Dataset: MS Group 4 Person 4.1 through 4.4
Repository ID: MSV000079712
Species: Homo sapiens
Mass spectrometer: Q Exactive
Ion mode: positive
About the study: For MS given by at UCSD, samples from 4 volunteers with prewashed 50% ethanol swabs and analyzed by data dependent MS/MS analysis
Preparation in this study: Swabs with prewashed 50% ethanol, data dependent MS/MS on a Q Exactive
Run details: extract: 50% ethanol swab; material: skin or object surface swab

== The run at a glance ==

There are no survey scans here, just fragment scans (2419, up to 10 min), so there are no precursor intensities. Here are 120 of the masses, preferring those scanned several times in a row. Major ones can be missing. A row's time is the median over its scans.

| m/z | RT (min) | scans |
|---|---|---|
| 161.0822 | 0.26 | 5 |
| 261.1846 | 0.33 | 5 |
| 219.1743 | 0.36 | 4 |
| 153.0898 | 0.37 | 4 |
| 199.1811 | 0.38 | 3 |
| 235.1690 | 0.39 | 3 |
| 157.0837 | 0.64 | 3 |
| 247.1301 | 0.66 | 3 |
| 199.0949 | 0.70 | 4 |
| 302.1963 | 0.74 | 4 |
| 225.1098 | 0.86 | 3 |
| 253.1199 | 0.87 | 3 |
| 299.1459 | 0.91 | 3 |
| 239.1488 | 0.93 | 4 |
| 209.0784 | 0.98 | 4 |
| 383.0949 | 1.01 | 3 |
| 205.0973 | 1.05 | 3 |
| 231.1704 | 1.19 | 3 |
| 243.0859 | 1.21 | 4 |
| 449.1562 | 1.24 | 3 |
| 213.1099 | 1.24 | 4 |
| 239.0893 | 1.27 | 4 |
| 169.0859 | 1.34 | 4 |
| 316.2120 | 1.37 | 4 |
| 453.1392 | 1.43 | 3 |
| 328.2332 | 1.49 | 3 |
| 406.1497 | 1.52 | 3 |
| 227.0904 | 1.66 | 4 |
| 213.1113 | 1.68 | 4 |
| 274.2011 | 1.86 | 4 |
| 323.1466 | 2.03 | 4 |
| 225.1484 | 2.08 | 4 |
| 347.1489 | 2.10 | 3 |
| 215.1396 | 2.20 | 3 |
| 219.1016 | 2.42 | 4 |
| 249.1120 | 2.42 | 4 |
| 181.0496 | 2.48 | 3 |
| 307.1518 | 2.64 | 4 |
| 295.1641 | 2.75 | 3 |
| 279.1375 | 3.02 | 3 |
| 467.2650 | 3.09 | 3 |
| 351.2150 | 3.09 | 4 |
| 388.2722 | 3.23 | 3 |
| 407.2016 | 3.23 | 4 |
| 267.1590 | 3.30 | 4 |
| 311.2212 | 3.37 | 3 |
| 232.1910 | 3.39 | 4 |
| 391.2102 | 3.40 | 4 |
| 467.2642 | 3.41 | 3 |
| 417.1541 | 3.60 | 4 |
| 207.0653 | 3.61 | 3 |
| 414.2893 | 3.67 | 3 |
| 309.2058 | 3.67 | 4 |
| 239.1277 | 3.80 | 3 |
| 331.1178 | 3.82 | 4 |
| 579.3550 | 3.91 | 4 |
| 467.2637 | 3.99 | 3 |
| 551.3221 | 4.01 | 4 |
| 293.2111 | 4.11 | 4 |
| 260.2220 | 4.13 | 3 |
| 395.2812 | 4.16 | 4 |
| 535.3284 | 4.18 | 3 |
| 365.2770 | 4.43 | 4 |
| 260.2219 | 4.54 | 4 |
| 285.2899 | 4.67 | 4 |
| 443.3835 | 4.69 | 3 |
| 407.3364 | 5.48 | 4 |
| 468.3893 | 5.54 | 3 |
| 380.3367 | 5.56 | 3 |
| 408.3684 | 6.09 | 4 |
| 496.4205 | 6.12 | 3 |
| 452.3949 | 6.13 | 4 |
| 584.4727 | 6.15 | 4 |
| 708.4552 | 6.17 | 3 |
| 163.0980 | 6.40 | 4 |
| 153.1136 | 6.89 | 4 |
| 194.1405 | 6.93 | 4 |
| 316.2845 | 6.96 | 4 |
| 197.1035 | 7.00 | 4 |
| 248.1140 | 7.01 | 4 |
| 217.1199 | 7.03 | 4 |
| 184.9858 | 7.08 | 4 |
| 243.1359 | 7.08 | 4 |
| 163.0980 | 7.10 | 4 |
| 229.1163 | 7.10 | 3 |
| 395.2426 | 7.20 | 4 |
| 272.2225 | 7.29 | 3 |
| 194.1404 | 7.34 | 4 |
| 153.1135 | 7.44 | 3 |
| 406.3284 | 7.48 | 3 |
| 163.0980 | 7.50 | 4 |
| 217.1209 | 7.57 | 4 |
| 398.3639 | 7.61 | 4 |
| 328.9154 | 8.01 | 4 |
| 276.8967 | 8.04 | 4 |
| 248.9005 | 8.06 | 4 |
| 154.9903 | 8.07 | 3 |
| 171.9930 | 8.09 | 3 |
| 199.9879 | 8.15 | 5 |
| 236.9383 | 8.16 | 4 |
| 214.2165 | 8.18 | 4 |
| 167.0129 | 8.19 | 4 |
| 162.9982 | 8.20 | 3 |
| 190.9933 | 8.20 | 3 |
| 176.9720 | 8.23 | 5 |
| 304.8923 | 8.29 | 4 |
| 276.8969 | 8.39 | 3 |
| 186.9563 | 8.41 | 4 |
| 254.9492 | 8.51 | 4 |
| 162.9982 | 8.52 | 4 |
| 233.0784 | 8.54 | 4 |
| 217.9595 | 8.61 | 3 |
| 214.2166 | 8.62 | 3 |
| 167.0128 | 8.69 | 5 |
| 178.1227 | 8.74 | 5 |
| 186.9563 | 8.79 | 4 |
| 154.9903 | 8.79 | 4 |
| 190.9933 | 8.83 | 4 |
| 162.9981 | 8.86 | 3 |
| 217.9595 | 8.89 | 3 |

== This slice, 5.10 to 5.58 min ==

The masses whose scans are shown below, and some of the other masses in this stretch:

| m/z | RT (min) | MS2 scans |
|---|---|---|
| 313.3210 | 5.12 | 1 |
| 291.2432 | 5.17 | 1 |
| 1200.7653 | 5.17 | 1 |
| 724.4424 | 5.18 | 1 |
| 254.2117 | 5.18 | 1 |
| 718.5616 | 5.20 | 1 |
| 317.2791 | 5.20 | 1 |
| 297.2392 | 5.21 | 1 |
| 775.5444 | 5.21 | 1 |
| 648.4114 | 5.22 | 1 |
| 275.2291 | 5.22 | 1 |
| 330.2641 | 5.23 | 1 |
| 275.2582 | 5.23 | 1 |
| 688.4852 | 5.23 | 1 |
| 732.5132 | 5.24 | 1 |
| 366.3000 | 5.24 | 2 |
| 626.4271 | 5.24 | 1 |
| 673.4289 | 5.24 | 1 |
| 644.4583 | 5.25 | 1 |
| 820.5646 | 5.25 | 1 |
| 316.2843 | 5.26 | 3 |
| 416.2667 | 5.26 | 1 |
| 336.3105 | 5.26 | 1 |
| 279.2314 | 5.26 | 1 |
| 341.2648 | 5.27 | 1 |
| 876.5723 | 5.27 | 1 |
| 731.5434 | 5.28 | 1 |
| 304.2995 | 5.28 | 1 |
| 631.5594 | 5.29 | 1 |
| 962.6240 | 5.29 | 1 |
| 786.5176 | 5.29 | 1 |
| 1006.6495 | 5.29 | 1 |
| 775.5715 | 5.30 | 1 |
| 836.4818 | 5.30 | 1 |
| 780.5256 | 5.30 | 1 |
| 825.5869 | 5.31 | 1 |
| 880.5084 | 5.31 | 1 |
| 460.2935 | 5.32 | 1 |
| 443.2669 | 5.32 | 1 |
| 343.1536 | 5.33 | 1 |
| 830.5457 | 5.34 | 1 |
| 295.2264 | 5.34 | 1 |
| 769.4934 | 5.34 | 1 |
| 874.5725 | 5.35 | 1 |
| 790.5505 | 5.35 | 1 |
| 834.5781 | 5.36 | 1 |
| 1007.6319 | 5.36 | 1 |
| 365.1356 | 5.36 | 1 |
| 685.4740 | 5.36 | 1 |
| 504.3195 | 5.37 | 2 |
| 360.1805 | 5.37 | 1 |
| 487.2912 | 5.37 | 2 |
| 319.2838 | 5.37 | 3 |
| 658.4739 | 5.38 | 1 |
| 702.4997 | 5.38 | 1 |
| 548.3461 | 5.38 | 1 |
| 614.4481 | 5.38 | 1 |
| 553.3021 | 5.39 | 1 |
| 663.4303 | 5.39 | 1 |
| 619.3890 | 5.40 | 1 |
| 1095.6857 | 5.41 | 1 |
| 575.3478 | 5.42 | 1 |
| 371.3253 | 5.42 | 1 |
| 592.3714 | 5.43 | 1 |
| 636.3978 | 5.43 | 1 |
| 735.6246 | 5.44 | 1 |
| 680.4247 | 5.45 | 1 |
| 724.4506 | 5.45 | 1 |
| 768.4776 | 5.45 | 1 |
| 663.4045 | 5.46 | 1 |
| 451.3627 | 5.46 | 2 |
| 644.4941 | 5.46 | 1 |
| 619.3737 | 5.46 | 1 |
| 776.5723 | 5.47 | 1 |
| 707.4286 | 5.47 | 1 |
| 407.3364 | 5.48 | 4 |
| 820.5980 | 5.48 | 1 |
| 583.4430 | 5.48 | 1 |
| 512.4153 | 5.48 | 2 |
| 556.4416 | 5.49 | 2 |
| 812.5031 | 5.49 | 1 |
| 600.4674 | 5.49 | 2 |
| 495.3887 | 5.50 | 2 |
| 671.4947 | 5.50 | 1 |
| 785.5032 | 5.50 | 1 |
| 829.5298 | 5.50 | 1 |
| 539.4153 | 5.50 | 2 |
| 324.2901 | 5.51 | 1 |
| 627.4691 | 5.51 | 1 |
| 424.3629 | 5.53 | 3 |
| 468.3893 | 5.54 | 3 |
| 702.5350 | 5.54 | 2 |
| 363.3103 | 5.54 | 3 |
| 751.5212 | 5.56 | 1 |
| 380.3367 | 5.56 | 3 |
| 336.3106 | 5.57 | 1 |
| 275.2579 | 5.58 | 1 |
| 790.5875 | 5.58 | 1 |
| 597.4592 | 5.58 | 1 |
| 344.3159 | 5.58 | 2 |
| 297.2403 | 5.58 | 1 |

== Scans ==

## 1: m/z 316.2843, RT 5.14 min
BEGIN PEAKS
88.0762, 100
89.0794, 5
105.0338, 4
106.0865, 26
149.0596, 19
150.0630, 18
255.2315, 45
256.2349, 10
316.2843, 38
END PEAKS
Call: Level 3: related to the [M+H]+ ion of Lauryl diethanolamide, CCCCCCCCCCCC(=O)N(CCO)CCO, with +C2H4 (+28.0313 Da). Formula C18H37NO3, [M+H]+. The scaffold is a hypothesis.
Annotated peaks:
- m/z 88.0762 C4H10NO+
- m/z 106.0865 C4H12NO2+
- m/z 255.2315 C16H31O2+ (C2H7NO lost)
- m/z 316.2843 C18H38NO3+ precursor

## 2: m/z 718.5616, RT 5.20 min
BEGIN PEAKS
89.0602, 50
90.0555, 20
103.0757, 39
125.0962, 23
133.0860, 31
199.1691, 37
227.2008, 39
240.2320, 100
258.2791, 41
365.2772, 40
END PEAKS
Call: Fragments with one fitting formula: 133.0860 C6H13O3+, 125.0962 C8H13O+, 103.0757 C5H11O2+, 90.0555 C3H8NO2+, 89.0602 C4H9O2+.

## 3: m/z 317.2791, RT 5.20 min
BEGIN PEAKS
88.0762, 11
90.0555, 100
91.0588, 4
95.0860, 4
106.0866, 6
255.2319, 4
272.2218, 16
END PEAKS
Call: Ranked ion formulas (unconfirmed): C17H37N2O3+ 0.40. Neutral losses: C2H7N to 272.2218. Fragments with one fitting formula: 106.0866 C4H12NO2+, 90.0555 C3H8NO2+, 88.0762 C4H10NO+.

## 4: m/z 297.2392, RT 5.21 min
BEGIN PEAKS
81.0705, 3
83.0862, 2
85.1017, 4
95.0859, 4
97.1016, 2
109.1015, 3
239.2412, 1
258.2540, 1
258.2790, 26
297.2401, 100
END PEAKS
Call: Best ion formula, uncertain: C16H34NaO3+. Another ion of the same compound would help confirm this.

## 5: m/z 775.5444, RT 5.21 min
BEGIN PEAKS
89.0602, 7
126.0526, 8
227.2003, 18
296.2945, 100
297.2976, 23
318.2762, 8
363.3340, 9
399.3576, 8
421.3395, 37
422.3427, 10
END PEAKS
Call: Best ion formula, uncertain: C38H79O15+. A better scan would help confirm this. Much of the strong signal is not assigned to this ion.

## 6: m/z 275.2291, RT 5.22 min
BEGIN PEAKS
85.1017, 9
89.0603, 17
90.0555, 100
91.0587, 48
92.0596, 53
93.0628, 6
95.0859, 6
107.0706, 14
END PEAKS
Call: Not annotated.

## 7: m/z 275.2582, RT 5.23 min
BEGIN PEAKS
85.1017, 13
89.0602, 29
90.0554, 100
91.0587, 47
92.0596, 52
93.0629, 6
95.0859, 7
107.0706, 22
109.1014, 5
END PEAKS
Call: Ion formula C16H35O3+; adduct and structure open. Much of the strong signal is not assigned to this ion.

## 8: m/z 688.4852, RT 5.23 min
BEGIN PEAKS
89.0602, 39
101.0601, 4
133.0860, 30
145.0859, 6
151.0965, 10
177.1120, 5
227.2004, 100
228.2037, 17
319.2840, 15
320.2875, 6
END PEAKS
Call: Likely formula C33H66O13 ([M+NH4]+, ion C33H70NO13+).
Annotated peaks:
- m/z 89.0602 C4H9O2+
- m/z 101.0601 C5H9O2+
- m/z 133.0860 C6H13O3+
- m/z 145.0859 C7H13O3+
- m/z 151.0965 C6H15O4+
- m/z 177.1120 C8H17O4+
- m/z 227.2004 C14H27O2+
- m/z 319.2840 C18H39O4+
Possible structures for C33H66O13 [M+NH4]+ (probability):
- CCCCCCCCCCCC(=O)OCCOCCOCCOCCOCCOCC(O)COCCOCCOCCOCCO (in silico) 0.09
- CCCCCCCCCCCC(=O)OCCOCCOCCOCCOCCOCCOCCOCCOCCOCC(O)CO (in silico) 0.05
- something else 0.86

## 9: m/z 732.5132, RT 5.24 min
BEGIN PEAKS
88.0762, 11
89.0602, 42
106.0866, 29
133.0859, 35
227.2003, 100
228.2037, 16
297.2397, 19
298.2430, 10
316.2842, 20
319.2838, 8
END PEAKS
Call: Best ion formula, uncertain: C35H74NO14+. A better scan would help confirm this.
Annotated peaks:
- m/z 89.0602 C4H9O2+
- m/z 133.0859 C6H13O3+
- m/z 227.2003 C14H27O2+
- m/z 316.2842 C18H38NO3+
- m/z 319.2838 C18H39O4+

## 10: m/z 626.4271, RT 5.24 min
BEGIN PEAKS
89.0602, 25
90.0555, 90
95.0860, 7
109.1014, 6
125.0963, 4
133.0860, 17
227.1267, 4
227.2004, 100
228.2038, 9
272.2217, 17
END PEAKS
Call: Ranked ion formulas (unconfirmed): C34H60NO9+ 0.61. If C34H60NO9+: peaks explained: 272.2217 C15H30NO3+, 227.2004 C14H27O2+, 125.0963 C8H13O+, 109.1014 C8H13+, 95.0860 C7H11+.

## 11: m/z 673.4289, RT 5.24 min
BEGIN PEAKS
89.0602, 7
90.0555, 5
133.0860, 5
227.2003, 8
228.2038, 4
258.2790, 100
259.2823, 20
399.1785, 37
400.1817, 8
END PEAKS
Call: Fragments with one fitting formula: 90.0555 C3H8NO2+, 89.0602 C4H9O2+.

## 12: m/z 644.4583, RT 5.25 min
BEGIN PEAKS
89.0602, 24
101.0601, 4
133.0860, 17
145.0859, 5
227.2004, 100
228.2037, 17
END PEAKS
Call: Likely formula C31H62O12 ([M+NH4]+, ion C31H66NO12+).
Annotated peaks:
- m/z 89.0602 C4H9O2+
- m/z 101.0601 C5H9O2+
- m/z 133.0860 C6H13O3+
- m/z 145.0859 C7H13O3+
- m/z 227.2004 C14H27O2+
Possible structures for C31H62O12 [M+NH4]+ (probability):
- CCCCCCCCCCCC(=O)OCCOCCOCCOCCOCCOCCOCCOCCOCC(O)CO 0.21
- CCCCCCCCCCCC(=O)OCCOCCOCCOCCOCC(O)COCCOCCOCCOCCO (in silico) 0.06
- CCCCCCCCCCCC(=O)OCCOCC(O)COCCOCCOCCOCCOCCOCCOCCO (in silico) 0.05
- something else 0.68

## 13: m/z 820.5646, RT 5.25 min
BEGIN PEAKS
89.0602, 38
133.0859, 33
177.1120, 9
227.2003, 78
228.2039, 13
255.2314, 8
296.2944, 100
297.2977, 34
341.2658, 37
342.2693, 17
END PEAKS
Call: Fragments with one fitting formula: 133.0859 C6H13O3+, 89.0602 C4H9O2+.

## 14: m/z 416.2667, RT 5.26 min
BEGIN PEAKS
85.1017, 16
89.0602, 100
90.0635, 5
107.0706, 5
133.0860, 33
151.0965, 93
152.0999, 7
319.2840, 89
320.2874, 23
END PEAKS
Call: [M+NH4]+ of C18H38O7S; probably 2-[2-(2-dodecoxyethoxy)ethoxy]ethyl hydrogen sulfate, CCCCCCCCCCCCOCCOCCOCCOS(=O)(=O)O or a near isomer. Class: Organic sulfuric acids and derivatives.
Annotated peaks:
- m/z 85.1017 C6H13+
- m/z 89.0602 C4H9O2+
- m/z 107.0706 C4H11O3+
- m/z 133.0860 C6H13O3+
- m/z 151.0965 C6H15O4+
- m/z 319.2840 C18H39O4+ (H3NO3S lost)

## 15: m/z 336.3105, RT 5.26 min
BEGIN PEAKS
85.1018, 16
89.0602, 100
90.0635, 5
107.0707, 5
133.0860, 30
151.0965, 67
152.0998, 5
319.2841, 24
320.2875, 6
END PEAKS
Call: [M+NH4]+ of C18H38O4; probably Triethylene Glycol Monododecyl Ether, CCCCCCCCCCCCOCCOCCOCCO or a near isomer. Class: Organooxygen compounds.
Annotated peaks:
- m/z 85.1018 C6H13+
- m/z 107.0707 C4H11O3+
- m/z 151.0965 C6H15O4+
- m/z 319.2841 C18H39O4+ (NH3 lost)

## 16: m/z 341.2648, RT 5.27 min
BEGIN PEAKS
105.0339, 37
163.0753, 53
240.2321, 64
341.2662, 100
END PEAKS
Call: Appears at about the same time as scan 15, and together they fit one molecule, C18H38O4, as [M+NH4]+ there and [M+Na]+ here. So this ion is probably C18H38NaO4+.

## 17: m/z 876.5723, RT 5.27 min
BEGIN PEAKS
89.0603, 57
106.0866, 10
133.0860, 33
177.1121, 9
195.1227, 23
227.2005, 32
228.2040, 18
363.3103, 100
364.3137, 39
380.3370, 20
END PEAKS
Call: Fragments with one fitting formula: 133.0860 C6H13O3+, 106.0866 C4H12NO2+, 89.0603 C4H9O2+.

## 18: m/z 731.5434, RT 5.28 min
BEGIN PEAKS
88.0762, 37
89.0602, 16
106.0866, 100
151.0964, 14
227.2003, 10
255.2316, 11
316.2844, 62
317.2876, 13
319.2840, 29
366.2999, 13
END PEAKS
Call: Fragments with one fitting formula: 106.0866 C4H12NO2+, 89.0602 C4H9O2+, 88.0762 C4H10NO+.

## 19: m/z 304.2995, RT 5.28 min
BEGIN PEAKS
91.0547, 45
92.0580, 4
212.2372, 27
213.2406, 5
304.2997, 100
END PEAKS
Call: Ion formula C21H38N+; adduct and structure open. Class: Benzene and substituted derivatives.
Annotated peaks:
- m/z 91.0547 C7H7+
- m/z 212.2372 C14H30N+ (C7H8 lost)
- m/z 304.2997 C21H38N+ precursor

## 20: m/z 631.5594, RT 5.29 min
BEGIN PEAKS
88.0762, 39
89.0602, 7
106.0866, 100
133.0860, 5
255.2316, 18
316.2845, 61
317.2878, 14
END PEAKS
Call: Elutes with scan 1, and the two masses fit one molecule, C18H37NO3, as [M+H]+ there and [2M+H]+ here. From this scan alone: The ion at 316.2845 would be the monomer if this is a proton-bound dimer. Fragments with one fitting formula: 106.0866 C4H12NO2+, 89.0602 C4H9O2+, 88.0762 C4H10NO+.

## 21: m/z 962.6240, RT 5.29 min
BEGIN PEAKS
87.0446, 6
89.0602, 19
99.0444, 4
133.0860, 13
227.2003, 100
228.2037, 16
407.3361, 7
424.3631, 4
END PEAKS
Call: Best ion formula, uncertain: C44H93NNaO19+. Another ion of the same compound would help confirm this.
Annotated peaks:
- m/z 87.0446 C4H7O2+
- m/z 89.0602 C4H9O2+
- m/z 99.0444 C5H7O2+
- m/z 133.0860 C6H13O3+
- m/z 227.2003 C14H27O2+
- m/z 407.3361 C22H47O6+

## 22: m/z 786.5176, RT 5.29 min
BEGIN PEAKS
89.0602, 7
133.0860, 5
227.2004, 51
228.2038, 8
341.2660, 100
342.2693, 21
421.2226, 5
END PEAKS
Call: Best ion formula, uncertain: C38H76NO15+. A better scan would help confirm this.

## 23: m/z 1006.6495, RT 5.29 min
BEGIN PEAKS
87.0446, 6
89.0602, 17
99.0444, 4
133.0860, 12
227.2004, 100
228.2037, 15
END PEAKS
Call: Best ion formula, uncertain: C46H97NNaO20+. Another ion of the same compound would help confirm this.
Annotated peaks:
- m/z 87.0446 C4H7O2+
- m/z 89.0602 C4H9O2+
- m/z 99.0444 C5H7O2+
- m/z 133.0860 C6H13O3+
- m/z 227.2004 C14H27O2+

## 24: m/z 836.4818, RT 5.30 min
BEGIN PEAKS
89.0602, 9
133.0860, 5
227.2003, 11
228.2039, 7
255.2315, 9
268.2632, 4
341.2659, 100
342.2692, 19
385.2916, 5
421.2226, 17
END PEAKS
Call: Fragments with one fitting formula: 133.0860 C6H13O3+, 89.0602 C4H9O2+.

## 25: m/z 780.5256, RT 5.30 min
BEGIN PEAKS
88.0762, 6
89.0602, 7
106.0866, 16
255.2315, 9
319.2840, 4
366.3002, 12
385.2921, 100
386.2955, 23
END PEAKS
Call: Fragments with one fitting formula: 106.0866 C4H12NO2+, 89.0602 C4H9O2+, 88.0762 C4H10NO+.

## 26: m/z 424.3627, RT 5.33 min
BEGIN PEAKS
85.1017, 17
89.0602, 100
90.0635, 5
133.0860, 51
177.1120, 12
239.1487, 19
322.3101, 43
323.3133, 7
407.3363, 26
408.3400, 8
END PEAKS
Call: Ion formula C22H50NO6+; adduct and structure open. Class: Organooxygen compounds.
Annotated peaks:
- m/z 85.1017 C6H13+
- m/z 239.1487 C10H23O6+
- m/z 322.3101 C21H40NO+
- m/z 407.3363 C22H47O6+ (NH3 lost)

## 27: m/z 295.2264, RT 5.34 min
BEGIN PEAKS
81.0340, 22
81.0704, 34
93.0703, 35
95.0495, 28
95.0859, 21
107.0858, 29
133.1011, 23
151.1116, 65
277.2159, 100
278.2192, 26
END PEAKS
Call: Likely formula C18H30O3 ([M+H]+, ion C18H31O3+). Class: Fatty Acyls.
Annotated peaks:
- m/z 81.0340 C5H5O+
- m/z 81.0704 C6H9+
- m/z 93.0703 C7H9+
- m/z 95.0495 C6H7O+
- m/z 95.0859 C7H11+
- m/z 107.0858 C8H11+
- m/z 133.1011 C10H13+
- m/z 151.1116 C10H15O+
- m/z 277.2159 C18H29O2+ (H2O lost)

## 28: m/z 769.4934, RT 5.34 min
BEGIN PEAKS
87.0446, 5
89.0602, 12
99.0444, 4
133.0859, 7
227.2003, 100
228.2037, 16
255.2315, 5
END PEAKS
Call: Fragments with one fitting formula: 133.0859 C6H13O3+, 89.0602 C4H9O2+.

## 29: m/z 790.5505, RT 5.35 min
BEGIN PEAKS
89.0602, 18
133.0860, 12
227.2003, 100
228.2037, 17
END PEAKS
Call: [M+NH4]+ of C38H76O15; probably CCCCCCCCCCCC(=O)OCCOCCOCCOCCOCCOCCOCCOCCOCCOCCOCCOCCOCCO or a near isomer.
Annotated peaks:
- m/z 89.0602 C4H9O2+
- m/z 133.0860 C6H13O3+
- m/z 227.2003 C14H27O2+

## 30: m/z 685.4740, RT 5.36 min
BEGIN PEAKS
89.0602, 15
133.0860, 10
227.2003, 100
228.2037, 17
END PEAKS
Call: [M+H]+ of C34H68O13; probably CCCCCCCCCCCC(=O)OCCOCCOCCOCCOCCOCCOCCOCCOCCOCCOCCO or a near isomer. Class: Fatty Acyls.
Annotated peaks:
- m/z 89.0602 C4H9O2+
- m/z 133.0860 C6H13O3+
- m/z 227.2003 C14H27O2+

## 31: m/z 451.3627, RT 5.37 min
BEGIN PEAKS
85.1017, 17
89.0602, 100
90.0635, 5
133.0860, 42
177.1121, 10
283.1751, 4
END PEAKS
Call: Ion formula C24H51O7+; adduct and structure open. Class: Organooxygen compounds.
Annotated peaks:
- m/z 85.1017 C6H13+
- m/z 283.1751 C12H27O7+

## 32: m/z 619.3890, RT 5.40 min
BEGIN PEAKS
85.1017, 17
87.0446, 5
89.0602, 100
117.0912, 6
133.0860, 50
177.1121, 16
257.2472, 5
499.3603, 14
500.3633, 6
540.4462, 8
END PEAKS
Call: Fragments with one fitting formula: 133.0860 C6H13O3+, 117.0912 C6H13O2+, 89.0602 C4H9O2+, 87.0446 C4H7O2+, 85.1017 C6H13+.

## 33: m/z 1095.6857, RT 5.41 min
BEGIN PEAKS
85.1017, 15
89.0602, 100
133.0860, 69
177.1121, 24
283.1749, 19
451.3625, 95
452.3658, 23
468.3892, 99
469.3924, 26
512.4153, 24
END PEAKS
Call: Fragments with one fitting formula: 133.0860 C6H13O3+, 89.0602 C4H9O2+, 85.1017 C6H13+.

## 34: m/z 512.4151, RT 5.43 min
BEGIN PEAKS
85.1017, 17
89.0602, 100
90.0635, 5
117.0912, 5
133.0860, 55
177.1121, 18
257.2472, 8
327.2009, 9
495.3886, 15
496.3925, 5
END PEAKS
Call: Ion formula C26H58NO8+; adduct and structure open. Class: Organooxygen compounds.
Annotated peaks:
- m/z 85.1017 C6H13+
- m/z 89.0602 C4H9O2+
- m/z 117.0912 C6H13O2+
- m/z 133.0860 C6H13O3+
- m/z 177.1121 C8H17O4+
- m/z 257.2472 C16H33O2+
- m/z 327.2009 C14H31O8+
- m/z 495.3886 C26H55O8+ (NH3 lost)

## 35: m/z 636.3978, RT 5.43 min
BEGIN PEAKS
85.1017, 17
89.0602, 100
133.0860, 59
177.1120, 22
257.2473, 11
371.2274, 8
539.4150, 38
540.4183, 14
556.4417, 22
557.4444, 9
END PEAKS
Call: [M+NH4]+ of C28H58O12S; probably CCCCCCCCCCCCOCCOCCOCCOCCOCCOCCOCCOCCOS(=O)(=O)O or a near isomer. Class: Organic sulfuric acids and derivatives.
Annotated peaks:
- m/z 85.1017 C6H13+
- m/z 89.0602 C4H9O2+
- m/z 133.0860 C6H13O3+
- m/z 177.1120 C8H17O4+
- m/z 257.2473 C16H33O2+
- m/z 371.2274 C16H35O9+
- m/z 539.4150 C28H59O9+ (H3NO3S lost)

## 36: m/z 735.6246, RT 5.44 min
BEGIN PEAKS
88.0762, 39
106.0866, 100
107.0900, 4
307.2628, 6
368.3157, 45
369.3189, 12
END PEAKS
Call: Ion formula C44H83N2O6+; adduct and structure open. Class: Fatty Acyls.
Annotated peaks:
- m/z 88.0762 C4H10NO+
- m/z 106.0866 C4H12NO2+
- m/z 307.2628 C20H35O2+
- m/z 368.3157 C22H42NO3+

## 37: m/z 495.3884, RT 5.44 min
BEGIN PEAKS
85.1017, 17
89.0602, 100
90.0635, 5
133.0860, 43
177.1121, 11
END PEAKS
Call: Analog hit: Laureth-5 | CCCCCCCCCCCCOCCOCCOCCOCCOCCO | [M+H]+ | delta +88.0524 | +C4H8O2. Ion C26H55O8+, neutral C26H54O8. Treat the relationship as a lead only.
Annotated peaks:
- m/z 85.1017 C6H13+
- m/z 89.0602 C4H9O2+
- m/z 133.0860 C6H13O3+
- m/z 177.1121 C8H17O4+

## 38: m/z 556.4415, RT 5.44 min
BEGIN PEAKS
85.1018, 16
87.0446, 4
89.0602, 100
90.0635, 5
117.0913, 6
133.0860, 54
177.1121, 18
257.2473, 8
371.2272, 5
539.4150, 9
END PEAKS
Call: Ion formula C28H62NO9+; adduct and structure open.
Annotated peaks:
- m/z 85.1018 C6H13+
- m/z 87.0446 C4H7O2+
- m/z 89.0602 C4H9O2+
- m/z 117.0913 C6H13O2+
- m/z 133.0860 C6H13O3+
- m/z 177.1121 C8H17O4+
- m/z 257.2473 C16H33O2+
- m/z 371.2272 C16H35O9+
- m/z 539.4150 C28H59O9+ (NH3 lost)

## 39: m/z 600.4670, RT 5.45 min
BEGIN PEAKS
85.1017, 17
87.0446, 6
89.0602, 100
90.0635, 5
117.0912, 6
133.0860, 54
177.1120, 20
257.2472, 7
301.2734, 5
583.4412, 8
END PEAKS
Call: Ion formula C30H66NO10+; adduct and structure open.
Annotated peaks:
- m/z 85.1017 C6H13+
- m/z 87.0446 C4H7O2+
- m/z 89.0602 C4H9O2+
- m/z 117.0912 C6H13O2+
- m/z 133.0860 C6H13O3+
- m/z 177.1120 C8H17O4+
- m/z 257.2472 C16H33O2+
- m/z 301.2734 C18H37O3+
- m/z 583.4412 C30H63O10+ (NH3 lost)

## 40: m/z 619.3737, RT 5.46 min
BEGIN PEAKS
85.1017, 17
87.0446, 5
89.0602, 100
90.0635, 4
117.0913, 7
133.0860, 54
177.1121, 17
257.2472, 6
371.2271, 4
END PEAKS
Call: Comes out with scan 35, and together they fit one molecule, C28H58O12S, as [M+NH4]+ there and [M+H]+ here. Tentatively CCCCCCCCCCCCOCCOCCOCCOCCOCCOCCOCCOCCOS(=O)(=O)O or a related isomer (C28H58O12S, [M+H]+). Class: Organic sulfuric acids and derivatives.
Annotated peaks:
- m/z 85.1017 C6H13+
- m/z 87.0446 C4H7O2+
- m/z 89.0602 C4H9O2+
- m/z 117.0913 C6H13O2+
- m/z 133.0860 C6H13O3+
- m/z 177.1121 C8H17O4+
- m/z 257.2472 C16H33O2+
- m/z 371.2271 C16H35O9+

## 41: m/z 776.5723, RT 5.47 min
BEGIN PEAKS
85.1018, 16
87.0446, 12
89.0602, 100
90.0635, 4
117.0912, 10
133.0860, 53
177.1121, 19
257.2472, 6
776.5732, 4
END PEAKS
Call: Likely formula C38H78O14 ([M+NH4]+, ion C38H82NO14+). Class: Organooxygen compounds.
Annotated peaks:
- m/z 85.1018 C6H13+
- m/z 87.0446 C4H7O2+
- m/z 89.0602 C4H9O2+
- m/z 117.0912 C6H13O2+
- m/z 133.0860 C6H13O3+
- m/z 177.1121 C8H17O4+
- m/z 257.2472 C16H33O2+
- m/z 776.5732 C38H82NO14+ precursor

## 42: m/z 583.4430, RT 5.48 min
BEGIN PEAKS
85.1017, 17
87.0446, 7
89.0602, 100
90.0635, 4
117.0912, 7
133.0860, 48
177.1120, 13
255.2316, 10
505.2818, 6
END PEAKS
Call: [M+H]+ of C30H62O10; probably Polidocanol, CCCCCCCCCCCCOCCOCCOCCOCCOCCOCCOCCOCCOCCO or a near isomer. Class: Organooxygen compounds.
Annotated peaks:
- m/z 85.1017 C6H13+
- m/z 87.0446 C4H7O2+
- m/z 89.0602 C4H9O2+
- m/z 117.0912 C6H13O2+
- m/z 133.0860 C6H13O3+
- m/z 177.1120 C8H17O4+
- m/z 255.2316 C16H31O2+

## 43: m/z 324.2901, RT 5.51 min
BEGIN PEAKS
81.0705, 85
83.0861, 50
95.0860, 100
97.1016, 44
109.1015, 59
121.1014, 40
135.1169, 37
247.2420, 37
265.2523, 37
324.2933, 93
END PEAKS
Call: Ion formula C20H38NO2+; adduct and structure open.
Annotated peaks:
- m/z 81.0705 C6H9+
- m/z 83.0861 C6H11+
- m/z 95.0860 C7H11+
- m/z 97.1016 C7H13+
- m/z 109.1015 C8H13+
- m/z 121.1014 C9H13+
- m/z 135.1169 C10H15+
- m/z 247.2420 C18H31+ (C2H7NO2 lost)
- m/z 265.2523 C18H33O+ (C2H5NO lost)
- m/z 324.2933 C20H38NO2+ precursor

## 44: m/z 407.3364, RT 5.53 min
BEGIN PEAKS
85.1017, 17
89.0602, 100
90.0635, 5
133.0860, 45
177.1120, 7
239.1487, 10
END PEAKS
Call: Tentative: Laureth-5 (C22H46O6, [M+H]+), O(CCOCCCCCCCCCCCC)CCOCCOCCOCCO, or a close isomer. Chain isomers are possible. Belongs to Organic oxygen compounds / Organooxygen compounds.
Annotated peaks:
- m/z 85.1017 C6H13+
- m/z 239.1487 C10H23O6+

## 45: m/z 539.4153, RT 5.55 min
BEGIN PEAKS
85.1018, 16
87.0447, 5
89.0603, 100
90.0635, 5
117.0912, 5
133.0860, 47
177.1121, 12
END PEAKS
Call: [M+H]+ of C28H58O9; probably Octaethylene glycol monododecyl ether, CCCCCCCCCCCCOCCOCCOCCOCCOCCOCCOCCOCCO or a near isomer. Class: Organooxygen compounds.
Annotated peaks:
- m/z 85.1018 C6H13+
- m/z 87.0447 C4H7O2+
- m/z 89.0603 C4H9O2+
- m/z 117.0912 C6H13O2+
- m/z 133.0860 C6H13O3+
- m/z 177.1121 C8H17O4+

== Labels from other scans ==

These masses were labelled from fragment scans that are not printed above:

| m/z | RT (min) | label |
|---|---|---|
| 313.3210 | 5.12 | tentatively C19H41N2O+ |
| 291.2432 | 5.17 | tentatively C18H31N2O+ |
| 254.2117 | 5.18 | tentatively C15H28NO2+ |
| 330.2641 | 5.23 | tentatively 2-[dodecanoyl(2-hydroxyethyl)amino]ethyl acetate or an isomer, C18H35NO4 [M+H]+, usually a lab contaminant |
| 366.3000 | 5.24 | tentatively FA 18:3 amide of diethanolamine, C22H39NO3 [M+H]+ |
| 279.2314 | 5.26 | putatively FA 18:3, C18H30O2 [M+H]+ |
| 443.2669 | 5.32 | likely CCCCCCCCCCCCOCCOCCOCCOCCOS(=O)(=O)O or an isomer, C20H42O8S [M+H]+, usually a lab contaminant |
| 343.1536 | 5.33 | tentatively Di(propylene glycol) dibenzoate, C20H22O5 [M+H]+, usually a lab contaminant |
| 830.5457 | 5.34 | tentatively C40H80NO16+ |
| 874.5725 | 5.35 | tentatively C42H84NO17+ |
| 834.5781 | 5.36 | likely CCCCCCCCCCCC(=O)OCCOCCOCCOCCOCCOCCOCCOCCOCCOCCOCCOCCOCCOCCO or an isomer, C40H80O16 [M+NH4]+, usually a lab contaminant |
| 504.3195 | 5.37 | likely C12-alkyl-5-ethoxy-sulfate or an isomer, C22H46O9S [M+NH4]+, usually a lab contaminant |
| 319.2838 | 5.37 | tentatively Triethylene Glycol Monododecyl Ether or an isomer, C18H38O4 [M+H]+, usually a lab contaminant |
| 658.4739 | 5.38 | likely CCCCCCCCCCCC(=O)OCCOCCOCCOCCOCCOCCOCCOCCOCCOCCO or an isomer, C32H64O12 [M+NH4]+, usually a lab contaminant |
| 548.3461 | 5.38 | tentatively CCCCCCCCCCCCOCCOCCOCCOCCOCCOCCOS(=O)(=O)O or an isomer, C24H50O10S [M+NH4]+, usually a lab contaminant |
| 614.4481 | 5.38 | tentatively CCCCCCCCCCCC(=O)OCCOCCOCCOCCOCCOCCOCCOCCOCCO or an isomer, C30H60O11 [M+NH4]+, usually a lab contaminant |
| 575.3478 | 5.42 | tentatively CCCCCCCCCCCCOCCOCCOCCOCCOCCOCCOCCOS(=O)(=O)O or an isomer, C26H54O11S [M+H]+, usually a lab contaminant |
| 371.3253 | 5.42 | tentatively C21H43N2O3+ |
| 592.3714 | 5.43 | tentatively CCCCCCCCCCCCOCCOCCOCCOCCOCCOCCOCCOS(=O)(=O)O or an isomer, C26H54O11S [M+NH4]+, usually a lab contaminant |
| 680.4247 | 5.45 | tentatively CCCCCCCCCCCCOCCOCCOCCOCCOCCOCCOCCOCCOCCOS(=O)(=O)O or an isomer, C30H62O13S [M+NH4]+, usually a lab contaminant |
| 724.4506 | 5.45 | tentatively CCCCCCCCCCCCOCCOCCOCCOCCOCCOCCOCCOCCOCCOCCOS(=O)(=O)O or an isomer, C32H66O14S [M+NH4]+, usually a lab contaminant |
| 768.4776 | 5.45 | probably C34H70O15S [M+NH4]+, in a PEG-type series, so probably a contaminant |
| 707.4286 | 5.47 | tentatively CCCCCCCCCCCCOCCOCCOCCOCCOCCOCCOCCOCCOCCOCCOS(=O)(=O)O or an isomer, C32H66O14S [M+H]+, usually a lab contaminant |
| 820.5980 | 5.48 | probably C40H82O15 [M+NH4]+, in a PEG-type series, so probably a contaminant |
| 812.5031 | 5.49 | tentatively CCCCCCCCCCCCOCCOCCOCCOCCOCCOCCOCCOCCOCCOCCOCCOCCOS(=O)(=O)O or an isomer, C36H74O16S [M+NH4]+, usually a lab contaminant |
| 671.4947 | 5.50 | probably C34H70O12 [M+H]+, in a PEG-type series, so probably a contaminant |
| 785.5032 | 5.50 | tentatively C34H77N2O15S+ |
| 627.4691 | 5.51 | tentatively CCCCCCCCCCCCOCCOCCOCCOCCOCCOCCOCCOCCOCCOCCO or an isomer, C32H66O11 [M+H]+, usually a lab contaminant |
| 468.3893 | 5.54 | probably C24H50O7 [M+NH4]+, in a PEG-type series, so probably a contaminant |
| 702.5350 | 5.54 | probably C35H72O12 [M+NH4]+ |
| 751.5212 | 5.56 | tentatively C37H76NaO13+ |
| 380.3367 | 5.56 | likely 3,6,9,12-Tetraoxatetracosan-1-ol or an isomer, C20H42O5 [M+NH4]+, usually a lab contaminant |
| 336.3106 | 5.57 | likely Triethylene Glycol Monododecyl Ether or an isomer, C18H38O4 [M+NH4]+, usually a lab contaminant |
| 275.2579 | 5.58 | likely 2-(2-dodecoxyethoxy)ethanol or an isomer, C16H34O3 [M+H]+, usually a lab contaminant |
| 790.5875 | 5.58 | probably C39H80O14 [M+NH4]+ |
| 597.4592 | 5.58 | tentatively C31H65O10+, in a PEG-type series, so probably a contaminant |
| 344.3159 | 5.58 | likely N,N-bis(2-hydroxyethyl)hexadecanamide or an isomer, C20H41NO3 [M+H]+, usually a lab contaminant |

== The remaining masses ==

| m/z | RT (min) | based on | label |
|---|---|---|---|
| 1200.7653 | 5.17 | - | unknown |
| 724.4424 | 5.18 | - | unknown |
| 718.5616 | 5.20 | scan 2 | unknown |
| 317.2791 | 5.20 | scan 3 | unknown |
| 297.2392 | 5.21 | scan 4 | tentatively C16H34NaO3+ |
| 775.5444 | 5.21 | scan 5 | tentatively C38H79O15+ (the spectrum may be mixed) |
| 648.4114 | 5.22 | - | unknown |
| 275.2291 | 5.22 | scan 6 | unknown |
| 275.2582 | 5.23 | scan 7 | probably C16H35O3+ (the spectrum may be mixed), in a PEG-type series, so probably a contaminant |
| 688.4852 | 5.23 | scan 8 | probably C33H66O13 [M+NH4]+ |
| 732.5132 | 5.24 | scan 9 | tentatively C35H74NO14+ |
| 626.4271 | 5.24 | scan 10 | unknown |
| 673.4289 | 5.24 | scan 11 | unknown |
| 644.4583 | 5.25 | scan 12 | probably C31H62O12 [M+NH4]+ |
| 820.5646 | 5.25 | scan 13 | unknown |
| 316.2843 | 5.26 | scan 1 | probably C18H37NO3 [M+H]+ |
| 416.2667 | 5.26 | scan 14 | likely 2-[2-(2-dodecoxyethoxy)ethoxy]ethyl hydrogen sulfate or an isomer, C18H38O7S [M+NH4]+, usually a lab contaminant |
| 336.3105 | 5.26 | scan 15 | likely Triethylene Glycol Monododecyl Ether or an isomer, C18H38O4 [M+NH4]+, usually a lab contaminant |
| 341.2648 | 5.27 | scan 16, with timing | probably [M+Na]+ of the molecule that gives 336.3105 (likely Triethylene Glycol Monododecyl Ether or an isomer), usually a lab contaminant |
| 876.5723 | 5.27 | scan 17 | unknown |
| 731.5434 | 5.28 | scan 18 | unknown |
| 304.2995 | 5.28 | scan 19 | C21H38N+ |
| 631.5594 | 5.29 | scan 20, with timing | probably [2M+H]+ of the molecule that gives 316.2843 (C18H37NO3) |
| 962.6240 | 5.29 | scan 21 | tentatively C44H93NNaO19+ |
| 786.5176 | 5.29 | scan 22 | tentatively C38H76NO15+ |
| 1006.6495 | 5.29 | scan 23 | tentatively C46H97NNaO20+ |
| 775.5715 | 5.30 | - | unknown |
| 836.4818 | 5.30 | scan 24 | unknown |
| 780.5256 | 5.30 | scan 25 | unknown |
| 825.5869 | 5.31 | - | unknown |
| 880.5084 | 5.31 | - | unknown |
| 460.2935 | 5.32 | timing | probably [M+NH4]+ of the molecule that gives 443.2669 (likely CCCCCCCCCCCCOCCOCCOCCOCCOS(=O)(=O)O or an isomer), usually a lab contaminant |
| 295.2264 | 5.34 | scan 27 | probably C18H30O3 [M+H]+ |
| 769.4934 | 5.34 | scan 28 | unknown |
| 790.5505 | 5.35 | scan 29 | likely CCCCCCCCCCCC(=O)OCCOCCOCCOCCOCCOCCOCCOCCOCCOCCOCCOCCOCCO or an isomer, C38H76O15 [M+NH4]+, usually a lab contaminant |
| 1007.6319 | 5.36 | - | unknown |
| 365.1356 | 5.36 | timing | probably [M+Na]+ of the molecule that gives 343.1536 (tentatively Di(propylene glycol) dibenzoate), usually a lab contaminant |
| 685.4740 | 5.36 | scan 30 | likely CCCCCCCCCCCC(=O)OCCOCCOCCOCCOCCOCCOCCOCCOCCOCCOCCO or an isomer, C34H68O13 [M+H]+, usually a lab contaminant |
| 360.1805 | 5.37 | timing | probably [M+NH4]+ of the molecule that gives 343.1536 (tentatively Di(propylene glycol) dibenzoate), usually a lab contaminant |
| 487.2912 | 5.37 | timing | probably [M+H]+ of the molecule that gives 504.3195 (likely C12-alkyl-5-ethoxy-sulfate or an isomer), usually a lab contaminant |
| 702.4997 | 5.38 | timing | probably [M+NH4]+ of the molecule that gives 685.4740 (C34H68O13), usually a lab contaminant |
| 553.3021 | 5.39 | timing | probably [M+Na]+ of the molecule that gives 548.3461 (tentatively CCCCCCCCCCCCOCCOCCOCCOCCOCCOCCOS(=O)(=O)O or an isomer), usually a lab contaminant |
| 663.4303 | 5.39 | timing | probably [M+Na]+ of the molecule that gives 658.4739 (C32H64O12), usually a lab contaminant |
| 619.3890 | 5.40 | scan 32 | unknown |
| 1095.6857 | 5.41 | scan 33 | unknown |
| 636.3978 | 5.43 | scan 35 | likely CCCCCCCCCCCCOCCOCCOCCOCCOCCOCCOCCOCCOS(=O)(=O)O or an isomer, C28H58O12S [M+NH4]+, usually a lab contaminant |
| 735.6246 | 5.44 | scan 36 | C44H83N2O6+ |
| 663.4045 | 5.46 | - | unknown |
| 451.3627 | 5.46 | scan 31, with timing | probably [M+H]+ of the molecule that gives 468.3893 (C24H50O7), in a PEG-type series, so probably a contaminant |
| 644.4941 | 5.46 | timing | probably [M+NH4]+ of the molecule that gives 627.4691 (tentatively CCCCCCCCCCCCOCCOCCOCCOCCOCCOCCOCCOCCOCCOCCO or an isomer), usually a lab contaminant |
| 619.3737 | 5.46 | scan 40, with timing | probably [M+H]+ of the molecule that gives 636.3978 (C28H58O12S), usually a lab contaminant |
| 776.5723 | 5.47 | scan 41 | probably C38H78O14 [M+NH4]+, in a PEG-type series, so probably a contaminant |
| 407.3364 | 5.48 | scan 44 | tentatively Laureth-5 or an isomer, C22H46O6 [M+H]+, usually a lab contaminant |
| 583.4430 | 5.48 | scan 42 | likely Polidocanol or an isomer, C30H62O10 [M+H]+, usually a lab contaminant |
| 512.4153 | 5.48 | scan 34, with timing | probably [M+NH4]+ of the molecule that gives 495.3887 (C26H54O8), in a PEG-type series, so probably a contaminant |
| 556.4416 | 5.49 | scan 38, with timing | probably [M+NH4]+ of the molecule that gives 539.4153 (likely Octaethylene glycol monododecyl ether or an isomer), usually a lab contaminant |
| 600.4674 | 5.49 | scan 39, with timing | probably [M+NH4]+ of the molecule that gives 583.4430 (likely Polidocanol or an isomer), usually a lab contaminant |
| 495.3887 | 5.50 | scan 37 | probably C26H54O8 [M+H]+, in a PEG-type series, so probably a contaminant |
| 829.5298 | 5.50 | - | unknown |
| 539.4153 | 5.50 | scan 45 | likely Octaethylene glycol monododecyl ether or an isomer, C28H58O9 [M+H]+, usually a lab contaminant |
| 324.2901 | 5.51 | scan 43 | C20H38NO2+ |
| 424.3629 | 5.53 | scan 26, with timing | probably [M+NH4]+ of the molecule that gives 407.3364 (tentatively Laureth-5 or an isomer), usually a lab contaminant |
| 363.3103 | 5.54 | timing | probably [M+H]+ of the molecule that gives 380.3367 (likely 3,6,9,12-Tetraoxatetracosan-1-ol or an isomer), usually a lab contaminant |
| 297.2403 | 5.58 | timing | probably [M+Na]+ of the molecule that gives 275.2579 (likely 2-(2-dodecoxyethoxy)ethanol or an isomer), usually a lab contaminant |

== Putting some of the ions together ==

- At 5.26 min, 2 masses probably come from one molecule, C18H37NO3: 316.2843 [M+H]+ and 631.5594 [2M+H]+.
- At 5.26 min, 2 masses probably come from one molecule, likely Triethylene Glycol Monododecyl Ether or an isomer (C18H38O4), usually a lab contaminant: 336.3105 [M+NH4]+ and 341.2648 [M+Na]+.
- At 5.32 min, 2 masses probably come from one molecule, likely CCCCCCCCCCCCOCCOCCOCCOCCOS(=O)(=O)O or an isomer (C20H42O8S), usually a lab contaminant: 443.2669 [M+H]+ and 460.2935 [M+NH4]+.
- At 5.33 min, 3 masses probably come from one molecule, tentatively Di(propylene glycol) dibenzoate (C20H22O5), usually a lab contaminant: 343.1536 [M+H]+, 365.1356 [M+Na]+ and 360.1805 [M+NH4]+.
- At 5.36 min, 2 masses probably come from one molecule, likely CCCCCCCCCCCC(=O)OCCOCCOCCOCCOCCOCCOCCOCCOCCOCCOCCO or an isomer (C34H68O13), usually a lab contaminant: 685.4740 [M+H]+ and 702.4997 [M+NH4]+.
- At 5.37 min, 2 masses probably come from one molecule, likely C12-alkyl-5-ethoxy-sulfate or an isomer (C22H46O9S), usually a lab contaminant: 504.3195 [M+NH4]+ and 487.2912 [M+H]+.
- At 5.38 min, 2 masses probably come from one molecule, likely CCCCCCCCCCCC(=O)OCCOCCOCCOCCOCCOCCOCCOCCOCCOCCO or an isomer (C32H64O12), usually a lab contaminant: 658.4739 [M+NH4]+ and 663.4303 [M+Na]+.
- At 5.38 min, 2 masses probably come from one molecule, tentatively CCCCCCCCCCCCOCCOCCOCCOCCOCCOCCOS(=O)(=O)O or an isomer (C24H50O10S), usually a lab contaminant: 548.3461 [M+NH4]+ and 553.3021 [M+Na]+.
- At 5.43 min, 2 masses probably come from one molecule, likely CCCCCCCCCCCCOCCOCCOCCOCCOCCOCCOCCOCCOS(=O)(=O)O or an isomer (C28H58O12S), usually a lab contaminant: 636.3978 [M+NH4]+ and 619.3737 [M+H]+.
- At 5.48 min, 2 masses probably come from one molecule, tentatively Laureth-5 or an isomer (C22H46O6), usually a lab contaminant: 407.3364 [M+H]+ and 424.3629 [M+NH4]+.
- At 5.48 min, 2 masses probably come from one molecule, likely Polidocanol or an isomer (C30H62O10), usually a lab contaminant: 583.4430 [M+H]+ and 600.4674 [M+NH4]+.
- At 5.50 min, 2 masses probably come from one molecule, C26H54O8, in a PEG-type series, so probably a contaminant: 495.3887 [M+H]+ and 512.4153 [M+NH4]+.
- At 5.50 min, 2 masses probably come from one molecule, likely Octaethylene glycol monododecyl ether or an isomer (C28H58O9), usually a lab contaminant: 539.4153 [M+H]+ and 556.4416 [M+NH4]+.
- At 5.51 min, 2 masses probably come from one molecule, tentatively CCCCCCCCCCCCOCCOCCOCCOCCOCCOCCOCCOCCOCCOCCO or an isomer (C32H66O11), usually a lab contaminant: 627.4691 [M+H]+ and 644.4941 [M+NH4]+.
- At 5.54 min, 2 masses probably come from one molecule, C24H50O7, in a PEG-type series, so probably a contaminant: 468.3893 [M+NH4]+ and 451.3627 [M+H]+.
- At 5.56 min, 2 masses probably come from one molecule, likely 3,6,9,12-Tetraoxatetracosan-1-ol or an isomer (C20H42O5), usually a lab contaminant: 380.3367 [M+NH4]+ and 363.3103 [M+H]+.
- At 5.58 min, 2 masses probably come from one molecule, likely 2-(2-dodecoxyethoxy)ethanol or an isomer (C16H34O3), usually a lab contaminant: 275.2579 [M+H]+ and 297.2403 [M+Na]+.